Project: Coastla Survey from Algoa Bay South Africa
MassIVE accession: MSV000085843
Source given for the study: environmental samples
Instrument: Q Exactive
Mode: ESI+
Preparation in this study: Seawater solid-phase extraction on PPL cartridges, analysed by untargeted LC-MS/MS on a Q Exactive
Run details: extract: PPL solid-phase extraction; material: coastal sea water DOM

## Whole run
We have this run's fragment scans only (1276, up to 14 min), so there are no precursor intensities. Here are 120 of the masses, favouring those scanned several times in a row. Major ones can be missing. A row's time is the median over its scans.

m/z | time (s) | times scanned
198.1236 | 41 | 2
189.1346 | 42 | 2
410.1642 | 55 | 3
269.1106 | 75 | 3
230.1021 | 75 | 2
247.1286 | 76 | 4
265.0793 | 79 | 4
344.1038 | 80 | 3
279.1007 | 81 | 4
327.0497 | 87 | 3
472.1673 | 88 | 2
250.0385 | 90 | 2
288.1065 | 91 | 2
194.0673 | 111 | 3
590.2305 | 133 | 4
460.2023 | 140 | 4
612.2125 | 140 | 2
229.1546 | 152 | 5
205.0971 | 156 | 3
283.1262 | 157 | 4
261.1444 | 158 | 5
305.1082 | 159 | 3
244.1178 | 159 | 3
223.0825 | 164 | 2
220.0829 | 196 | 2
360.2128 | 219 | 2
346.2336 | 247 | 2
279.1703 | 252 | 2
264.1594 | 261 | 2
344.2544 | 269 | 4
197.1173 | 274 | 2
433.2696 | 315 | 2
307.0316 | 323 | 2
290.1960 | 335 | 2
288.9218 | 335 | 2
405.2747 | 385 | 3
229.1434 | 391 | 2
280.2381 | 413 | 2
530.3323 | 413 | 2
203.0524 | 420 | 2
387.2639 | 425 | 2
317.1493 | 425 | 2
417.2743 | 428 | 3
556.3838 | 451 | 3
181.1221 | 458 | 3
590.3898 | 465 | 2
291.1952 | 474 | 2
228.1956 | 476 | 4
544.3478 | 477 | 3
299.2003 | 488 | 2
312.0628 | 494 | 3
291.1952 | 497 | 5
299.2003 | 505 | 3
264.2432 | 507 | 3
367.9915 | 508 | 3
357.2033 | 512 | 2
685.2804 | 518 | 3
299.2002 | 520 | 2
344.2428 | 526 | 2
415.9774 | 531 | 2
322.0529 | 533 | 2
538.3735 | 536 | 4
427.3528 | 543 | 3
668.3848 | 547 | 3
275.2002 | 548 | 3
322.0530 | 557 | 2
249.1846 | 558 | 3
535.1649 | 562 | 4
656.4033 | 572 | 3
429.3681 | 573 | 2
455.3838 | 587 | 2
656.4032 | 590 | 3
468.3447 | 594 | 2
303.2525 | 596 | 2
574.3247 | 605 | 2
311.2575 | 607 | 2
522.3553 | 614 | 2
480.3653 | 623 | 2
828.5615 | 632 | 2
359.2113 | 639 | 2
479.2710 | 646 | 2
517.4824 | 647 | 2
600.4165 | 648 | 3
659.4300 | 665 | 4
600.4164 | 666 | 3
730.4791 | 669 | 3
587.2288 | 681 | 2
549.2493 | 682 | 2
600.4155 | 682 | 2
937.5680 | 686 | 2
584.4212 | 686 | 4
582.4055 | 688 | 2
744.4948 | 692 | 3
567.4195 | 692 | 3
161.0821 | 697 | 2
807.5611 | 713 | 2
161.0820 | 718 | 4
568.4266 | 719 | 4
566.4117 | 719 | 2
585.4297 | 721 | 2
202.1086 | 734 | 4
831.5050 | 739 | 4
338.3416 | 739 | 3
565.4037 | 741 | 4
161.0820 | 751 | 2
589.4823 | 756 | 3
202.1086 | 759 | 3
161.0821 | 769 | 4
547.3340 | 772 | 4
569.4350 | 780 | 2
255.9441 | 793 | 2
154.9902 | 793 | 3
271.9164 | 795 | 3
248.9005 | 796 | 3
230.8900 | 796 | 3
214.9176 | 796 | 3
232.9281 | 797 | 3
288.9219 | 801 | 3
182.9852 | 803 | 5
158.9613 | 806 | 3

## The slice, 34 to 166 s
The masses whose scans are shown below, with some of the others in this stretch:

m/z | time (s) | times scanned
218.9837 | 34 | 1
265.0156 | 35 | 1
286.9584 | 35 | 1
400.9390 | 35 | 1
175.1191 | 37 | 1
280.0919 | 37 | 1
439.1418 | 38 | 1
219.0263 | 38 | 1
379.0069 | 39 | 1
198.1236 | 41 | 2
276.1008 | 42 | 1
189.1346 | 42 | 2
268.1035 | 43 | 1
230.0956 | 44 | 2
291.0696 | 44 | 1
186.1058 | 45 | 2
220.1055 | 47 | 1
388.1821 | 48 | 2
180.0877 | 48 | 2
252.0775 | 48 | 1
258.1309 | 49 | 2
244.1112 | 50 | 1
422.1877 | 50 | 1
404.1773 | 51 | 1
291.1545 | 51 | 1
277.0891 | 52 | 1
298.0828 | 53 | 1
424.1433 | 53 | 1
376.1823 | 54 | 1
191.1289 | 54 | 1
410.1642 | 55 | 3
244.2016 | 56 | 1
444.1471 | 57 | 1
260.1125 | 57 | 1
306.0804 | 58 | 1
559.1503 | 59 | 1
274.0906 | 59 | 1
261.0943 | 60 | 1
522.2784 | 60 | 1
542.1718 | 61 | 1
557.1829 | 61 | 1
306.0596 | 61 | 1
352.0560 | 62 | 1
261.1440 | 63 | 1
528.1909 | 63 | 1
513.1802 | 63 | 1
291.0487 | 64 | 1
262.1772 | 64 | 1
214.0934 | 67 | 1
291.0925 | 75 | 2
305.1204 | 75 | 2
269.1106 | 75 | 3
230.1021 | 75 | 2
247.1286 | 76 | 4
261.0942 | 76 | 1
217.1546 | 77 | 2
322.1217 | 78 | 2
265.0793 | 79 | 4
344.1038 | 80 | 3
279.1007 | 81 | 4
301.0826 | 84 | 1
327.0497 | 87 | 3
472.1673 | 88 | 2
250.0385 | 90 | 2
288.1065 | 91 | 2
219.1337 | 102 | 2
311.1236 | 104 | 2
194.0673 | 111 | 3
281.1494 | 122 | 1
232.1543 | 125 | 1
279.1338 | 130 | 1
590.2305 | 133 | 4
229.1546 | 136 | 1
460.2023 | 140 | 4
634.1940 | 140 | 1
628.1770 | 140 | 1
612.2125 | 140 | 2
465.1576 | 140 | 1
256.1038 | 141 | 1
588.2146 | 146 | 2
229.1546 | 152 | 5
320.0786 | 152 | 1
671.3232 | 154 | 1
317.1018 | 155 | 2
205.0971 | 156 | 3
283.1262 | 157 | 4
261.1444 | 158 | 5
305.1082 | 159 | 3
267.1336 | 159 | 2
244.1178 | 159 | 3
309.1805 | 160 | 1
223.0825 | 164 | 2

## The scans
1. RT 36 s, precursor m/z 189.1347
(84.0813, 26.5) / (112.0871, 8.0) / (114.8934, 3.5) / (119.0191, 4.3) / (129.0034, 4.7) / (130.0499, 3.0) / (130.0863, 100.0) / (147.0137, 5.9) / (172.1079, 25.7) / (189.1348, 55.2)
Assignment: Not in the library, but it fragments like Arginine (N=C(N)NCCCC(N)C(=O)O) offset by +14.0157 = +CH2. So [M+H]+ of C7H16N4O2. The scaffold is a hypothesis.
Annotated peaks: 84.0813: C5H10N+ (loss of C2H7N3O2); 112.0871: C5H10N3+ (loss of C2H7NO2); 130.0863: C6H12NO2+ (loss of CH5N3); 172.1079: C7H14N3O2+ (loss of NH3); 189.1348: precursor

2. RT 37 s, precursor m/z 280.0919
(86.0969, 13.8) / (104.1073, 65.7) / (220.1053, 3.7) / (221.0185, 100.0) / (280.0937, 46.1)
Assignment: Glycero-3-phosphocholine, C[N+](C)(C)CCOP(=O)([O-])OCC(O)CO; C8H20NO6P, [M+Na]+. No standard was run. Estimated probability 0.98. Class: Glycerophospholipids.
Annotated peaks: 86.0969: C5H12N+ (loss of C3H8NaO6P); 104.1073: C5H14NO+ choline; 221.0185: C5H11NaO6P+ (piece *CCOP(=O)([O-])OCC(O)CO); 280.0937: precursor
Possible structures for C8H20NO6P [M+Na]+ (probability): Glycero-3-phosphocholine, C[N+](C)(C)CCOP(=O)([O-])OCC(O)CO (98%); not listed (2%)

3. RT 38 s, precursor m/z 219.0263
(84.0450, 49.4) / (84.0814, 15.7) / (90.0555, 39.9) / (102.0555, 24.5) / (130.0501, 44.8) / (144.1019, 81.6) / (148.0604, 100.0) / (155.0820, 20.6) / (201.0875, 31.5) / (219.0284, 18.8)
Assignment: Low-mass fragments fit 130.0501 C5H8NO3+.

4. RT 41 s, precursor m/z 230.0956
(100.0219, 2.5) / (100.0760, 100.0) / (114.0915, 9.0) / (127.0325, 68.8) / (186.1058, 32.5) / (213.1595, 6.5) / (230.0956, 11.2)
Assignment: The ion is C9H16N3O2S+. Estimated probability 1.00. Class: Carboxylic acids and derivatives.
Annotated peaks: 100.0760: C5H10NO+ (loss of C4H6N2OS); 114.0915: C6H12NO+ (loss of C3H4N2OS); 127.0325: C5H7N2S+ (loss of C4H9NO2); 186.1058: C8H16N3S+ (loss of CO2); 230.0956: precursor

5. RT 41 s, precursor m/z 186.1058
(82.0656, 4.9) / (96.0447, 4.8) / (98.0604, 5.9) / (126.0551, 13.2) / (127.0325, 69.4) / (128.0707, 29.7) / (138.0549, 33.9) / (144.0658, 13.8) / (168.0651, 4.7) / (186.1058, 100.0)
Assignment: Ion formula probably C8H16N3S+. Possibly formed in the source.

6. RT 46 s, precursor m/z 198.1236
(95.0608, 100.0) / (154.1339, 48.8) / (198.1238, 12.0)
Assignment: The ion is C9H16N3O2+. Estimated probability 0.98.
Annotated peaks: 95.0608: C5H7N2+ (loss of C4H9NO2); 154.1339: C8H16N3+ (loss of CO2); 198.1238: precursor
Possible structures for C9H15N3O2 [M+H]+ (probability): Hercynine, C[N+](C)(C)C(Cc1cnc[nH]1)C(=O)[O-] (36%); CC(CC(=O)O)NCCc1c[nH]cn1 (3%); not listed (61%)

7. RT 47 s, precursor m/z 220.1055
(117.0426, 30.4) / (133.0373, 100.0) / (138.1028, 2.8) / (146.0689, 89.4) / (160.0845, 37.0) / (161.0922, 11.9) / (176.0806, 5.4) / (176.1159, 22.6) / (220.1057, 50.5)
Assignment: Likely formula C9H15N3O2 ([M+Na]+, ion C9H15N3NaO2+). Estimated probability 0.99. Class: Carboxylic acids and derivatives.
Annotated peaks: 117.0426: C5H6N2Na+ (loss of C4H9NO2); 133.0373: C5H6N2NaO+ (loss of C4H9NO); 146.0689: C6H9N3Na+ (loss of C3H6O2); 160.0845: C7H11N3Na+ (loss of C2H4O2); 176.1159: C8H15N3Na+ (loss of CO2); 220.1057: precursor
Possible structures for C9H15N3O2 [M+Na]+ (probability): Hercynine, C[N+](C)(C)C(Cc1cnc[nH]1)C(=O)[O-] (35%); 2-[ethyl(methyl)amino]-3-(1H-imidazol-5-yl)propanoic acid, CCN(C)C(Cc1cnc[nH]1)C(=O)O (10%); not listed (55%)

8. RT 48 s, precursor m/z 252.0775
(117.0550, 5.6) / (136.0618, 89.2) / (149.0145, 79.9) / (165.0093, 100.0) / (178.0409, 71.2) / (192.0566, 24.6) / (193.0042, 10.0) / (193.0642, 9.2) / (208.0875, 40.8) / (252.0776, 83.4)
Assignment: Tentatively Ergothioneine, C[N+](C)(C)C(Cc1cnc([S-])[nH]1)C(=O)O (C9H15N3O2S, [M+Na]+). Estimated probability 0.50. Class: Carboxylic acids and derivatives.
Annotated peaks: 149.0145: C5H6N2NaS+ (loss of C4H9NO2); 165.0093: C5H6N2NaOS+ (loss of C4H9NO); 178.0409: C6H9N3NaS+ (loss of C3H6O2); 192.0566: C7H11N3NaS+ (loss of C2H4O2); 193.0042: C6H6N2NaO2S+ (loss of C3H9N); 208.0875: C8H15N3NaS+ (loss of CO2); 252.0776: precursor
Possible structures for C9H15N3O2S [M+Na]+ (probability): Ergothioneine, C[N+](C)(C)C(Cc1cnc([S-])[nH]1)C(=O)O (50%); not listed (50%)

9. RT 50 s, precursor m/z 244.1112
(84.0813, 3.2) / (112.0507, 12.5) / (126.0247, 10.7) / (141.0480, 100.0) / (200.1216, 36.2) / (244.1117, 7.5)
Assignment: Likely S-methyl-ergothioneine, CSc1ncc(CC(C(=O)[O-])[N+](C)(C)C)[nH]1 (C10H17N3O2S, [M+H]+). Estimated probability 0.71. Class: Carboxylic acids and derivatives.
Annotated peaks: 112.0507: C4H6N3O+ (loss of C6H12OS); 126.0247: C5H6N2S+•; 141.0480: C6H9N2S+ (loss of C4H9NO2); 200.1216: C9H18N3S+ (loss of CO2); 244.1117: precursor
Possible structures for C10H17N3O2S [M+H]+ (probability): S-methyl-ergothioneine, CSc1ncc(CC(C(=O)[O-])[N+](C)(C)C)[nH]1 (71%); not listed (29%)

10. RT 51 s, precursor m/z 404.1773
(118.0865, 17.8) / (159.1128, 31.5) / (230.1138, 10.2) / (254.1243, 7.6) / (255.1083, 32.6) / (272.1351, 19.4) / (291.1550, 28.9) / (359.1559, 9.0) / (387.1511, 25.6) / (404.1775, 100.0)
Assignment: Ion formula probably C15H26N5O8+. Estimated probability 0.70.
Annotated peaks: 118.0865: C5H12NO2+; 159.1128: C7H15N2O2+; 230.1138: C9H16N3O4+ (loss of C6H10N2O4); 272.1351: C10H18N5O4+ (loss of C5H8O4); 291.1550: C12H23N2O6+ (loss of C3H3N3O2); 359.1559: C14H23N4O7+ (loss of CH3NO); 387.1511: C15H23N4O8+ (loss of NH3); 404.1775: precursor

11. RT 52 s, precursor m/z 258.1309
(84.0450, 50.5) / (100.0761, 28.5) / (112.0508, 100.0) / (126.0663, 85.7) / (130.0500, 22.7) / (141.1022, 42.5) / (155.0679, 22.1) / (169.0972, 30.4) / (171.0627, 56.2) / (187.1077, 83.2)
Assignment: Low-mass fragments fit 141.1022 C7H13N2O+, 126.0663 C5H8N3O+, 112.0508 C4H6N3O+, 100.0761 C5H10NO+.

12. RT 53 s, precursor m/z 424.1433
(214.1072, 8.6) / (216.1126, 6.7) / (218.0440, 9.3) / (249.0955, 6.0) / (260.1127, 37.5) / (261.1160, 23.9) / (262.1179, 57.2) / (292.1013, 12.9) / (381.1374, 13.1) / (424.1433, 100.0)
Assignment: Losses from the precursor: HNCO to 381.1374, C5H8O4 to 292.1013.

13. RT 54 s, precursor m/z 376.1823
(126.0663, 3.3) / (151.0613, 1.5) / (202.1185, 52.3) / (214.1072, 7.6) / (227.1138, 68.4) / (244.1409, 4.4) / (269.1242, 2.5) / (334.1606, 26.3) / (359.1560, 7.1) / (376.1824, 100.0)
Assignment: Losses from the precursor: NH3 to 359.1560.

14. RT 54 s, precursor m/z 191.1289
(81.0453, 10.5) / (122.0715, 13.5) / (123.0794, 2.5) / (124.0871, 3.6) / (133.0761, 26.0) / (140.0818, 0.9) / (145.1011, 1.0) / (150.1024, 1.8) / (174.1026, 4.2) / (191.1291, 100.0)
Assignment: The ion is C10H15N4+. Estimated probability 0.96.
Annotated peaks: 81.0453: C4H5N2+ (loss of C6H10N2); 122.0715: C6H8N3+ (loss of C4H7N); 124.0871: C6H10N3+ (loss of C4H5N); 133.0761: C8H9N2+ (loss of C2H6N2); 150.1024: C8H12N3+ (loss of C2H3N); 174.1026: C10H12N3+ (loss of NH3); 191.1291: precursor

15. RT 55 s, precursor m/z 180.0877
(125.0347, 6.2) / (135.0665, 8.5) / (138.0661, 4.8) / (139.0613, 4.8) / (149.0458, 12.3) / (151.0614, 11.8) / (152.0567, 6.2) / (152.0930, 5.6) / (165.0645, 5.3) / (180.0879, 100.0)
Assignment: The ion is C7H10N5O+. Estimated probability 0.99.
Annotated peaks: 135.0665: C6H7N4+ (loss of CH3NO); 138.0661: C6H8N3O+ (loss of CH2N2); 139.0613: C5H7N4O+ (loss of C2H3N); 149.0458: C6H5N4O+ (loss of CH5N); 151.0614: C6H7N4O+ (loss of CH3N); 152.0567: C5H6N5O+ (loss of C2H4); 152.0930: C6H10N5+ (loss of CO); 165.0645: C6H7N5O+•; 180.0879: precursor

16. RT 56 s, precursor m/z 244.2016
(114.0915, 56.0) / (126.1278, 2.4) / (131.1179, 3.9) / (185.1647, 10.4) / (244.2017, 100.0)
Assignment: The ion is C12H26N3O2+. Estimated probability 1.00. Class: Carboxylic acids and derivatives.
Annotated peaks: 114.0915: C6H12NO+ (loss of C6H14N2O); 126.1278: C8H16N+ (loss of C4H10N2O2); 131.1179: C6H15N2O+ (loss of C6H11NO); 185.1647: C10H21N2O+ (loss of C2H5NO); 244.2017: precursor

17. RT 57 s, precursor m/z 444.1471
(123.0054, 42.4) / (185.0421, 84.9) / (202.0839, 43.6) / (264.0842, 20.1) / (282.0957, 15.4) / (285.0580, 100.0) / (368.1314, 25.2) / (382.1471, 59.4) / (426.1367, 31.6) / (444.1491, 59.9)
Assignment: Level 4: C17H27NO11 | [M+Na]+.
Annotated peaks: 123.0054: C4H4NaO3+; 185.0421: C6H10NaO5+; 202.0839: C10H13NNaO2+; 264.0842: C11H15NNaO5+ (loss of C6H12O6); 282.0957: C11H17NNaO6+ (loss of C6H10O5); 285.0580: C10H14NaO8+ (loss of C7H13NO3); 368.1314: C15H23NNaO8+ (loss of C2H4O3); 382.1471: C16H25NNaO8+ (loss of CH2O3); 426.1367: C17H25NNaO10+ (loss of H2O); 444.1491: precursor

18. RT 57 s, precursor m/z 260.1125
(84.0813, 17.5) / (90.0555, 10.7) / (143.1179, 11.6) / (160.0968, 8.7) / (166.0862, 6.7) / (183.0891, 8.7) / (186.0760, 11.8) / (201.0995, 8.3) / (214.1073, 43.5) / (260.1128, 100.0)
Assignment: The ion is C11H18NO6+. Estimated probability 0.97. Class: Carboxylic acids and derivatives.
Annotated peaks: 84.0813: C5H10N+ (loss of C6H8O6); 90.0555: C3H8NO2+ (loss of C8H10O4); 160.0968: C7H14NO3+ (loss of C4H4O3); 166.0862: C9H12NO2+ (loss of C2H6O4); 183.0891: C9H13NO3+•; 186.0760: C8H12NO4+ (loss of C3H6O2); 214.1073: C10H16NO4+ (loss of CH2O2); 260.1128: precursor

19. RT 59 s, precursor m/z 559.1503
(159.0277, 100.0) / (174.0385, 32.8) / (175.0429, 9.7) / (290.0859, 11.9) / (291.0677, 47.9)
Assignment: The ion is C20H24N8NaO10+. Estimated probability 0.99. Class: Purine nucleosides.
Annotated peaks: 159.0277: C5H4N4NaO+; 174.0385: C5H5N5NaO+

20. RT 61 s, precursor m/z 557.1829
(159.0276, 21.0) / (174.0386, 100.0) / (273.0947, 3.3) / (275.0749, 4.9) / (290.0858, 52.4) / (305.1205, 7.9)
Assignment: Ion formula probably C20H26N10NaO8+. This ion alone may not settle the call. Estimated probability 0.54.
Annotated peaks: 159.0276: C5H4N4NaO+; 174.0386: C5H5N5NaO+

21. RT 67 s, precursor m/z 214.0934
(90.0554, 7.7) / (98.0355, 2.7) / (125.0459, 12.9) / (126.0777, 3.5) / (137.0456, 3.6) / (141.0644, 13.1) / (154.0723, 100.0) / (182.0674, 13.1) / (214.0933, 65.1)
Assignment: Likely formula C7H11N5O3 ([M+H]+, ion C7H12N5O3+). Estimated probability 1.00. Class: Carboxylic acids and derivatives.
Annotated peaks: 90.0554: C3H8NO2+ (loss of C4H4N4O); 125.0459: C4H5N4O+ (loss of C3H7NO2); 154.0723: C5H8N5O+ (loss of C2H4O2); 182.0674: C6H8N5O2+ (loss of CH4O); 214.0933: precursor
Possible structures for C7H11N5O3 [M+H]+ (probability): COC(=O)CNc1nc(N)[nH]c(=O)c1N (in silico) (18%); not listed (82%)

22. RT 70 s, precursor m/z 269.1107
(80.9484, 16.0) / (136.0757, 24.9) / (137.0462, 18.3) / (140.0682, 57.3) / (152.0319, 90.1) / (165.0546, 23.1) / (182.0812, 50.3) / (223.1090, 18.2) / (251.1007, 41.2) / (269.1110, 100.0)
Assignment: Likely formula C10H18N2O5 ([M+Na]+, ion C10H18N2NaO5+). Estimated probability 0.89. Class: Carboxylic acids and derivatives.
Annotated peaks: 136.0757: C8H10NO+; 140.0682: C5H11NNaO2+ (loss of C5H7NO3); 152.0319: C5H7NNaO3+ (loss of C5H11NO2); 165.0546: C9H9O3+; 182.0812: C9H12NO3+; 251.1007: C10H16N2NaO4+ (loss of H2O); 269.1110: precursor
Possible structures for C10H18N2O5 [M+Na]+ (probability): gamma-glutamylvaline, CC(C)C(NC(=O)CCC(N)C(=O)O)C(=O)O (8%); CC(C)C(N)C(=O)OC(=O)CCC(N)C(=O)O (7%); not listed (85%)

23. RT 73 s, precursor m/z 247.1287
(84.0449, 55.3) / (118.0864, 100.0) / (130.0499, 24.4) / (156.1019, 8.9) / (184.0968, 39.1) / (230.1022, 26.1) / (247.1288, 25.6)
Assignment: Appears at about the same time as scan 22, and the two masses fit one molecule, C10H18N2O5, as [M+Na]+ there and [M+H]+ here. Likely gamma-glutamylvaline, CC(C)C(NC(=O)CCC(N)C(=O)O)C(=O)O (C10H18N2O5, [M+H]+). Estimated probability 0.72. Class: Carboxylic acids and derivatives.
Annotated peaks: 84.0449: C4H6NO+ (loss of C6H13NO4); 118.0864: C5H12NO2+ (piece *NC(C(=O)O)C(C)C); 130.0499: C5H8NO3+ (piece *C(=O)CCC(N)C(=O)O); 156.1019: C8H14NO2+ (loss of C2H5NO3); 184.0968: C9H14NO3+ (loss of CH5NO2); 230.1022: C10H16NO5+ (loss of NH3); 247.1288: precursor
Possible structures for C10H18N2O5 [M+H]+ (probability): gamma-glutamylvaline, CC(C)C(NC(=O)CCC(N)C(=O)O)C(=O)O (72%); 2-amino-5-[[(1S)-1-carboxybutyl]amino]-5-oxopentanoic acid, CCCC(NC(=O)CCC(N)C(=O)O)C(=O)O (8%); not listed (20%)

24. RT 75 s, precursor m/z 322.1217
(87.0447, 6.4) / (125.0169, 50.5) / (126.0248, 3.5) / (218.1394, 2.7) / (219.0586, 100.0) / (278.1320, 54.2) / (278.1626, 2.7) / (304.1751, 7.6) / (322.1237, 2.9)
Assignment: Ion formula probably C15H20N3O3S+. A better scan would help confirm this. Estimated probability 0.76.
Annotated peaks: 87.0447: C4H7O2+; 125.0169: C5H5N2S+ (loss of C10H15NO3); 219.0586: C11H11N2OS+ (loss of C4H9NO2); 278.1320: C14H20N3OS+ (loss of CO2); 322.1237: precursor

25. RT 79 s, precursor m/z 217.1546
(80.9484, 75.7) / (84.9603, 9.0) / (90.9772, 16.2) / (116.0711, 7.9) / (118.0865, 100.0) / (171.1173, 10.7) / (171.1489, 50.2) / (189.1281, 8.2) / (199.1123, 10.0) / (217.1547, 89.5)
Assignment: Likely formula C10H20N2O3 ([M+H]+, ion C10H21N2O3+). Estimated probability 0.98. Class: Carboxylic acids and derivatives.
Annotated peaks: 116.0711: C5H10NO2+ (loss of C5H11NO); 118.0865: C5H12NO2+ (loss of C5H9NO); 171.1489: C9H19N2O+ (loss of CH2O2); 217.1547: precursor

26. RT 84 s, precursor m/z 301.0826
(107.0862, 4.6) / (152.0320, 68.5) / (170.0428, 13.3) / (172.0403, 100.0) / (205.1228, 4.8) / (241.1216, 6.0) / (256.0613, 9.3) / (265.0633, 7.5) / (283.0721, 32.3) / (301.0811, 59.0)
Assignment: Losses from the precursor: H2O to 283.0721, C5H7NO3 to 172.0403.

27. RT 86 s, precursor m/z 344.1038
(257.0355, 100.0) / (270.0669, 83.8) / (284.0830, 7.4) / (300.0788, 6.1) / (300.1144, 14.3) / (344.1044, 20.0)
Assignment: Ion formula probably C15H19N3NaO3S+. This ion alone may not settle the call. Estimated probability 0.75.
Annotated peaks: 257.0355: C11H10N2NaO2S+ (loss of C4H9NO); 270.0669: C12H13N3NaOS+ (loss of C3H6O2); 284.0830: C13H15N3NaOS+ (loss of C2H4O2); 300.0788: C13H15N3NaO2S+ (loss of C2H4O); 300.1144: C14H19N3NaOS+ (loss of CO2); 344.1044: precursor

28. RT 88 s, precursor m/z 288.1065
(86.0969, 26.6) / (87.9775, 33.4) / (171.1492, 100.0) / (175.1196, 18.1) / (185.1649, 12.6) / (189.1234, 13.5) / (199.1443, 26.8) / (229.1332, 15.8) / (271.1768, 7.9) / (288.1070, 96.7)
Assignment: The ion is C11H15N5NaO3+. This ion alone may not settle the call.

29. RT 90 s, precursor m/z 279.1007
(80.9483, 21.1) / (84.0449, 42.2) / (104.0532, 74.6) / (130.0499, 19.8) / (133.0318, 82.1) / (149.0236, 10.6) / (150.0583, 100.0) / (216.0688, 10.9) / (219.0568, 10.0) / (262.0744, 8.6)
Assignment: C10H18N2O5S, [M+H]+: gamma-Glutamylmethionine or an isomer (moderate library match). C(CC(N)C(=O)O)C(=O)NC(CCSC)C(=O)O.
Annotated peaks: 84.0449: C4H6NO+ (loss of C6H13NO4S); 104.0532: C4H10NS+ (loss of C6H9NO5); 130.0499: C5H8NO3+ (loss of C5H11NO2S); 133.0318: C5H9O2S+ (loss of C5H10N2O3); 150.0583: C5H12NO2S+ (loss of C5H7NO3); 216.0688: C9H14NO3S+ (loss of CH5NO2); 262.0744: C10H16NO5S+ (loss of NH3)

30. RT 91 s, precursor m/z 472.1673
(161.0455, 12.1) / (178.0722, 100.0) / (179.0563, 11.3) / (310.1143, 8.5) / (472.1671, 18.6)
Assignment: Candidate ion formulas, none certain: C18H26N5O10+, score 0.29. Low-mass fragments fit 161.0455 C7H5N4O+.

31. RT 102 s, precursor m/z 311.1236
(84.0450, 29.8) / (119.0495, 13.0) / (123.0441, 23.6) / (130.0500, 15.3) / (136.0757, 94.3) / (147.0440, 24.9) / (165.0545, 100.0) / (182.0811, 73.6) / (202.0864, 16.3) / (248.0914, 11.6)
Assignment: Glutamyltyrosine, C14H18N2O6, [M+H]+, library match (level 2). SMILES NC(CCC(=O)NC(Cc1ccc(O)cc1)C(=O)O)C(=O)O.
Annotated peaks: 84.0450: C4H6NO+; 119.0495: C8H7O+ (loss of C6H12N2O5); 123.0441: C7H7O2+ (loss of C7H12N2O4); 130.0500: C5H8NO3+ (piece *C(=O)CCC(N)C(=O)O); 136.0757: C8H10NO+ tyrosine immonium; 147.0440: C9H7O2+ (loss of C5H12N2O4); 165.0545: C9H9O3+ (piece *C(Cc1ccc(O)cc1)C(=O)O); 182.0811: C9H12NO3+ (piece *NC(Cc1ccc(O)cc1)C(=O)O); 202.0864: C12H12NO2+ (loss of C2H7NO4); 248.0914: C13H14NO4+ (loss of CH5NO2)

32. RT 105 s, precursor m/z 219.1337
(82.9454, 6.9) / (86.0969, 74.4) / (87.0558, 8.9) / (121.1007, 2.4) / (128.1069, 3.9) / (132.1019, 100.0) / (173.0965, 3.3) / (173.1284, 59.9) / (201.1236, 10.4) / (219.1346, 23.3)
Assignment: [M+H]+ of C9H18N2O4. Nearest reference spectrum Serylleucine, CC(C)CC(NC(=O)C(N)CO)C(=O)O; the fit is partial, so an isomer is as likely. (Carboxylic acids and derivatives).
Annotated peaks: 86.0969: C5H12N+ (loss of C4H7NO4); 87.0558: C3H7N2O+ (loss of C6H12O3); 132.1019: C6H14NO2+ (loss of C3H5NO2); 173.1284: C8H17N2O2+ (loss of CH2O2); 201.1236: C9H17N2O3+ (loss of H2O); 219.1346: precursor

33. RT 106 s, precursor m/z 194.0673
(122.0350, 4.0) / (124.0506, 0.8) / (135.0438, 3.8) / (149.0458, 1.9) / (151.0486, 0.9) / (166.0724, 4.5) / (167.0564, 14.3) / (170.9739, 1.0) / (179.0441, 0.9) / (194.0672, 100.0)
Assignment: Likely formula C7H7N5O2 ([M+H]+, ion C7H8N5O2+). Estimated probability 0.97. Class: Pteridines and derivatives.
Annotated peaks: 122.0350: C5H4N3O+ (loss of C2H4N2O); 124.0506: C5H6N3O+ (loss of C2H2N2O); 135.0438: C6H5N3O+•; 149.0458: C6H5N4O+ (loss of CH3NO); 166.0724: C6H8N5O+ (loss of CO); 167.0564: C6H7N4O2+ (loss of HCN); 194.0672: precursor

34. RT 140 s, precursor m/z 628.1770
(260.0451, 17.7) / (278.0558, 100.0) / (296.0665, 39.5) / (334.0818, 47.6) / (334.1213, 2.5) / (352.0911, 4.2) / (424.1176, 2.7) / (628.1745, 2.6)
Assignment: Candidate ion formulas, none certain: C29H30N3O13+, score 0.30.

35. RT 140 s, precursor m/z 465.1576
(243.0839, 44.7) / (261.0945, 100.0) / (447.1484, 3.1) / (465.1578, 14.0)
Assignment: The ion is C17H30NaO13+. Estimated probability 0.93.
Annotated peaks: 243.0839: C9H16NaO6+; 261.0945: C9H18NaO7+; 465.1578: precursor

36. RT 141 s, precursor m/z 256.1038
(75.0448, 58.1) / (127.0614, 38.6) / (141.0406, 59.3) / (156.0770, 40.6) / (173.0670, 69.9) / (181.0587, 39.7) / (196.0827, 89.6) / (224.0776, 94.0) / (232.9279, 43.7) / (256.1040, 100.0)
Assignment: Likely formula C9H13N5O4 ([M+H]+, ion C9H14N5O4+). Estimated probability 0.82.
Annotated peaks: 75.0448: C3H7O2+ (loss of C6H7N5O2); 127.0614: C4H7N4O+ (loss of C5H7NO3); 141.0406: C4H5N4O2+ (loss of C5H9NO2); 156.0770: C6H10N3O2+ (loss of C3H4N2O2); 173.0670: C5H9N4O3+ (loss of C4H5NO); 181.0587: C6H7N5O2+•; 196.0827: C7H10N5O2+ (loss of C2H4O2); 224.0776: C8H10N5O3+ (loss of CH4O); 256.1040: precursor

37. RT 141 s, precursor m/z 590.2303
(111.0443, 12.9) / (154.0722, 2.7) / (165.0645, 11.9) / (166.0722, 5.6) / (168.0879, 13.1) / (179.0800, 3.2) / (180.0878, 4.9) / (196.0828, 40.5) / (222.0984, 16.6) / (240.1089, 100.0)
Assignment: Candidate ion formulas, none certain: C23H36N5O13+, score 0.37. Low-mass fragments fit 168.0879 C6H10N5O+, 166.0722 C6H8N5O+, 111.0443 C6H7O2+.

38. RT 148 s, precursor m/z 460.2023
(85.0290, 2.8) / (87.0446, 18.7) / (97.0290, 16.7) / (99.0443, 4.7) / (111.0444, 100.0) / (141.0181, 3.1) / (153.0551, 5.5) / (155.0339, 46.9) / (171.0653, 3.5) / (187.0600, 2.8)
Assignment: Ion formula probably C17H34NO13+. Estimated probability 0.69.
Annotated peaks: 87.0446: C4H7O2+; 97.0290: C5H5O2+; 99.0443: C5H7O2+; 111.0444: C6H7O2+; 153.0551: C8H9O3+; 155.0339: C7H7O4+

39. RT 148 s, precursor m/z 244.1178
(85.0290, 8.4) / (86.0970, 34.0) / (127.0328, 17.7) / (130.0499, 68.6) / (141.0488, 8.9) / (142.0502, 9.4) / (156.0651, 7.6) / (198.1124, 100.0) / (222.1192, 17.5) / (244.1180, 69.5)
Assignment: The ion is C11H18NO5+. Estimated probability 1.00.
Annotated peaks: 85.0290: C4H5O2+ (loss of C7H13NO3); 86.0970: C5H12N+ (loss of C6H6O5); 130.0499: C5H8NO3+ (loss of C6H10O2); 142.0502: C6H8NO3+ (loss of C5H10O2); 156.0651: C7H10NO3+ (loss of C4H8O2); 198.1124: C10H16NO3+ (loss of CH2O2); 244.1180: precursor

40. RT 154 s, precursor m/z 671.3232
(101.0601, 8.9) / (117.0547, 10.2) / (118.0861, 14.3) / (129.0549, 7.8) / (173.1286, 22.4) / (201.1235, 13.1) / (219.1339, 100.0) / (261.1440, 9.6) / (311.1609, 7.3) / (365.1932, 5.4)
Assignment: Candidate ion formulas, none certain: C28H51N2O16+, score 0.33. Low-mass fragments fit 173.1286 C8H17N2O2+, 129.0549 C6H9O3+, 118.0861 C5H12NO2+, 117.0547 C5H9O3+, 101.0601 C5H9O2+.

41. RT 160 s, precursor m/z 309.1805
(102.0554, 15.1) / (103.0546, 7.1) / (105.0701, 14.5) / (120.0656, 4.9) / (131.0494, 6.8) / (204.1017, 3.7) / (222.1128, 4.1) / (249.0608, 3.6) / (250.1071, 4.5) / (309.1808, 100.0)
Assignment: Likely formula C16H24N2O4 ([M+H]+, ion C16H25N2O4+). Estimated probability 0.71.
Annotated peaks: 102.0554: C4H8NO2+; 103.0546: C8H7+; 105.0701: C8H9+; 120.0656: C4H10NO3+ (loss of C12H15NO); 131.0494: C9H7O+ (loss of C7H18N2O3); 204.1017: C12H14NO2+ (loss of C4H11NO2); 222.1128: C12H16NO3+ (loss of C4H9NO); 250.1071: C13H16NO4+ (loss of C3H9N); 309.1808: precursor

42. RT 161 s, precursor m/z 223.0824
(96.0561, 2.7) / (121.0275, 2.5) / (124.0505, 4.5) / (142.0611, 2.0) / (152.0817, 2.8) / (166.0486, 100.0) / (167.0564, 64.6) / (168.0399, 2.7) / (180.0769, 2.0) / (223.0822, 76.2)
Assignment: Likely formula C9H10N4O3 ([M+H]+, ion C9H11N4O3+). Estimated probability 0.99.
Annotated peaks: 124.0505: C5H6N3O+ (loss of C4H5NO2); 166.0486: C6H6N4O2+•; 167.0564: C6H7N4O2+ (loss of C3H4O); 223.0822: precursor
Possible structures for C9H10N4O3 [M+H]+ (probability): CCC(=O)C1=NC2C(O)=NC(O)=NC2=NC1 (in silico) (14%); not listed (86%)

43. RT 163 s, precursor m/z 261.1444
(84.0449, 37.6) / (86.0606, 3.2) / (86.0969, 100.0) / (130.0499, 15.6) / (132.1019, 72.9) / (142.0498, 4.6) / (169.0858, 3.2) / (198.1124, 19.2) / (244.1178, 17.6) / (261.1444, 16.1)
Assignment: [M+H]+, C11H20N2O5, CC(C)CC(N=C(O)CCC(N)C(=O)O)C(=O)O, gamma-Glutamylleucine [level 2] A positional isomer or stereoisomer could give the same spectrum. Class: Carboxylic acids and derivatives.
Annotated peaks: 84.0449: C4H6NO+ (loss of C7H15NO4); 86.0606: C4H8NO+ (loss of C7H13NO4); 86.0969: C5H12N+ (loss of C6H9NO5); 130.0499: C5H8NO3+ (loss of C6H13NO2); 132.1019: C6H14NO2+ (loss of C5H7NO3); 142.0498: C6H8NO3+ (loss of C5H13NO2); 169.0858: C9H13O3+ (loss of C2H8N2O2); 198.1124: C10H16NO3+ (loss of CH5NO2); 244.1178: C11H18NO5+ (loss of NH3); 261.1444: precursor

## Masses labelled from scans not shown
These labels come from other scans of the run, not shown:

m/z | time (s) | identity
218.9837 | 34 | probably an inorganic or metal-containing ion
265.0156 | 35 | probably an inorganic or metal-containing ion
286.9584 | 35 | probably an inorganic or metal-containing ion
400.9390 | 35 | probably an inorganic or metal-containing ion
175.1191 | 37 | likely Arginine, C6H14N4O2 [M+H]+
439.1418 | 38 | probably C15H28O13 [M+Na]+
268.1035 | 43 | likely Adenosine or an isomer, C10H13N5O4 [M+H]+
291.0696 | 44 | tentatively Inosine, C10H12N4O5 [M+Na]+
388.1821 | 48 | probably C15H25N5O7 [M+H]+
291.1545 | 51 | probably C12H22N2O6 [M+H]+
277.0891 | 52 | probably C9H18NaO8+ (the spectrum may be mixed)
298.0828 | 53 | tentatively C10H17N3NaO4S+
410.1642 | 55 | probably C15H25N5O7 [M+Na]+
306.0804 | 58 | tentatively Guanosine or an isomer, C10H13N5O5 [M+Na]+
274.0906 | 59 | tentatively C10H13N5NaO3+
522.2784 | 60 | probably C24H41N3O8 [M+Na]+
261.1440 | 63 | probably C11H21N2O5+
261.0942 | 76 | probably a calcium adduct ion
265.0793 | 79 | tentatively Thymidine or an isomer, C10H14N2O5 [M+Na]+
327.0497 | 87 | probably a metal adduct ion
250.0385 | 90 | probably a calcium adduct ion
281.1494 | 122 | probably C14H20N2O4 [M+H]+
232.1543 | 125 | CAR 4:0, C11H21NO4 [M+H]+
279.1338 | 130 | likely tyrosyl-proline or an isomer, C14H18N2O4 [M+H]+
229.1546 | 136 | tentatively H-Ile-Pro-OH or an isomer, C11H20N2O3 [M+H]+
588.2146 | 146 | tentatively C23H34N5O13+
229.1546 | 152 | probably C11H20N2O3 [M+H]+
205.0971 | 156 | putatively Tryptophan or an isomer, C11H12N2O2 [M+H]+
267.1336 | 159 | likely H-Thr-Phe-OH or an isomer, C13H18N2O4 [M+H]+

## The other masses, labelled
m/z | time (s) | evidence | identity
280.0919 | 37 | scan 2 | Glycero-3-phosphocholine, C8H20NO6P [M+Na]+
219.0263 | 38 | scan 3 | no label
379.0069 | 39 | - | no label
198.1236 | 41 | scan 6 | C9H16N3O2+
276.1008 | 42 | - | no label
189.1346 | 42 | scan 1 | probably C7H16N4O2 [M+H]+
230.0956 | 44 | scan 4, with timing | probably [M+H]+ of the molecule that gives 252.0775 (tentatively Ergothioneine)
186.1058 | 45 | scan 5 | tentatively C8H16N3S+
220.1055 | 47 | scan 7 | probably C9H15N3O2 [M+Na]+
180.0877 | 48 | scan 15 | C7H10N5O+
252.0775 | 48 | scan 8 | tentatively Ergothioneine, C9H15N3O2S [M+Na]+
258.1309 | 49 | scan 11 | no label
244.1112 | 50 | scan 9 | likely S-methyl-ergothioneine, C10H17N3O2S [M+H]+
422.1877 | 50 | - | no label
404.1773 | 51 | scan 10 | tentatively C15H26N5O8+
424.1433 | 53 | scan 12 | no label
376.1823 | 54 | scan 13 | no label
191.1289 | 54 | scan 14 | C10H15N4+
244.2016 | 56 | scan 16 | C12H26N3O2+
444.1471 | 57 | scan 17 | probably C17H27NO11 [M+Na]+
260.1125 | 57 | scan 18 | C11H18NO6+
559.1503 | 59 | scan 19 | C20H24N8NaO10+
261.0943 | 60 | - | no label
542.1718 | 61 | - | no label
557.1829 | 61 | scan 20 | tentatively C20H26N10NaO8+
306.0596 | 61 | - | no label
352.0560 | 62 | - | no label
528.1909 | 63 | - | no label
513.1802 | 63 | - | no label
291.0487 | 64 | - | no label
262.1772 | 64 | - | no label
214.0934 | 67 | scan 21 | probably C7H11N5O3 [M+H]+
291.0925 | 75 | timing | probably [M+2Na-H]+ of the molecule that gives 247.1286 (likely gamma-glutamylvaline)
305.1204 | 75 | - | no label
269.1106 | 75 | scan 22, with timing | probably [M+Na]+ of the molecule that gives 247.1286 (likely gamma-glutamylvaline)
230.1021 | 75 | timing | probably [M+H-NH3]+ of the molecule that gives 247.1286 (likely gamma-glutamylvaline)
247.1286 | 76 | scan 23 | likely gamma-glutamylvaline, C10H18N2O5 [M+H]+
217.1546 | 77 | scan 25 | probably C10H20N2O3 [M+H]+
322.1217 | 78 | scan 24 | tentatively C15H20N3O3S+
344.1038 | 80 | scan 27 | tentatively C15H19N3NaO3S+
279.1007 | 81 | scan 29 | tentatively gamma-Glutamylmethionine or an isomer, C10H18N2O5S [M+H]+
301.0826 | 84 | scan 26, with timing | probably [M+Na]+ of the molecule that gives 279.1007 (tentatively gamma-Glutamylmethionine or an isomer)
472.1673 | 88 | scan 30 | no label
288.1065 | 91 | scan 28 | probably C11H15N5NaO3+
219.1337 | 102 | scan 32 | tentatively Serylleucine or an isomer, C9H18N2O4 [M+H]+
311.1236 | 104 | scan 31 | putatively Glutamyltyrosine, C14H18N2O6 [M+H]+
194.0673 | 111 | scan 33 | probably C7H7N5O2 [M+H]+
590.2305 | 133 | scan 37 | no label
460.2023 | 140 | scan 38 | tentatively C17H34NO13+
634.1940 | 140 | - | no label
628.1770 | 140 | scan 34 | no label
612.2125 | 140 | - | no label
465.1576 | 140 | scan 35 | C17H30NaO13+
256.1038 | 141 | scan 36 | probably C9H13N5O4 [M+H]+
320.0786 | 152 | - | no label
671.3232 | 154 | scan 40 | no label
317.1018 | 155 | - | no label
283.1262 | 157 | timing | probably [M+Na]+ of the molecule that gives 261.1444 (putatively gamma-Glutamylleucine or an isomer)
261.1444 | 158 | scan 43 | putatively gamma-Glutamylleucine or an isomer, C11H20N2O5 [M+H]+
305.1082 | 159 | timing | probably [M+2Na-H]+ of the molecule that gives 261.1444 (putatively gamma-Glutamylleucine or an isomer)
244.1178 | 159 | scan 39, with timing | probably [M+H-NH3]+ of the molecule that gives 261.1444 (putatively gamma-Glutamylleucine or an isomer)
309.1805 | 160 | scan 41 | probably C16H24N2O4 [M+H]+
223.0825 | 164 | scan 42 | probably C9H10N4O3 [M+H]+

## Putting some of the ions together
- At 48 s, 2 masses probably come from one molecule, tentatively Ergothioneine (C9H15N3O2S): 252.0775 [M+Na]+ and 230.0956 [M+H]+.
- At 76 s, 4 masses probably come from one molecule, likely gamma-glutamylvaline (C10H18N2O5): 247.1286 [M+H]+, 269.1106 [M+Na]+, 291.0925 [M+2Na-H]+ and 230.1021 [M+H-NH3]+.
- At 81 s, 2 masses probably come from one molecule, tentatively gamma-Glutamylmethionine or an isomer (C10H18N2O5S): 279.1007 [M+H]+ and 301.0826 [M+Na]+.
- At 158 s, 4 masses probably come from one molecule, putatively gamma-Glutamylleucine or an isomer (C11H20N2O5): 261.1444 [M+H]+, 283.1262 [M+Na]+, 305.1082 [M+2Na-H]+ and 244.1178 [M+H-NH3]+.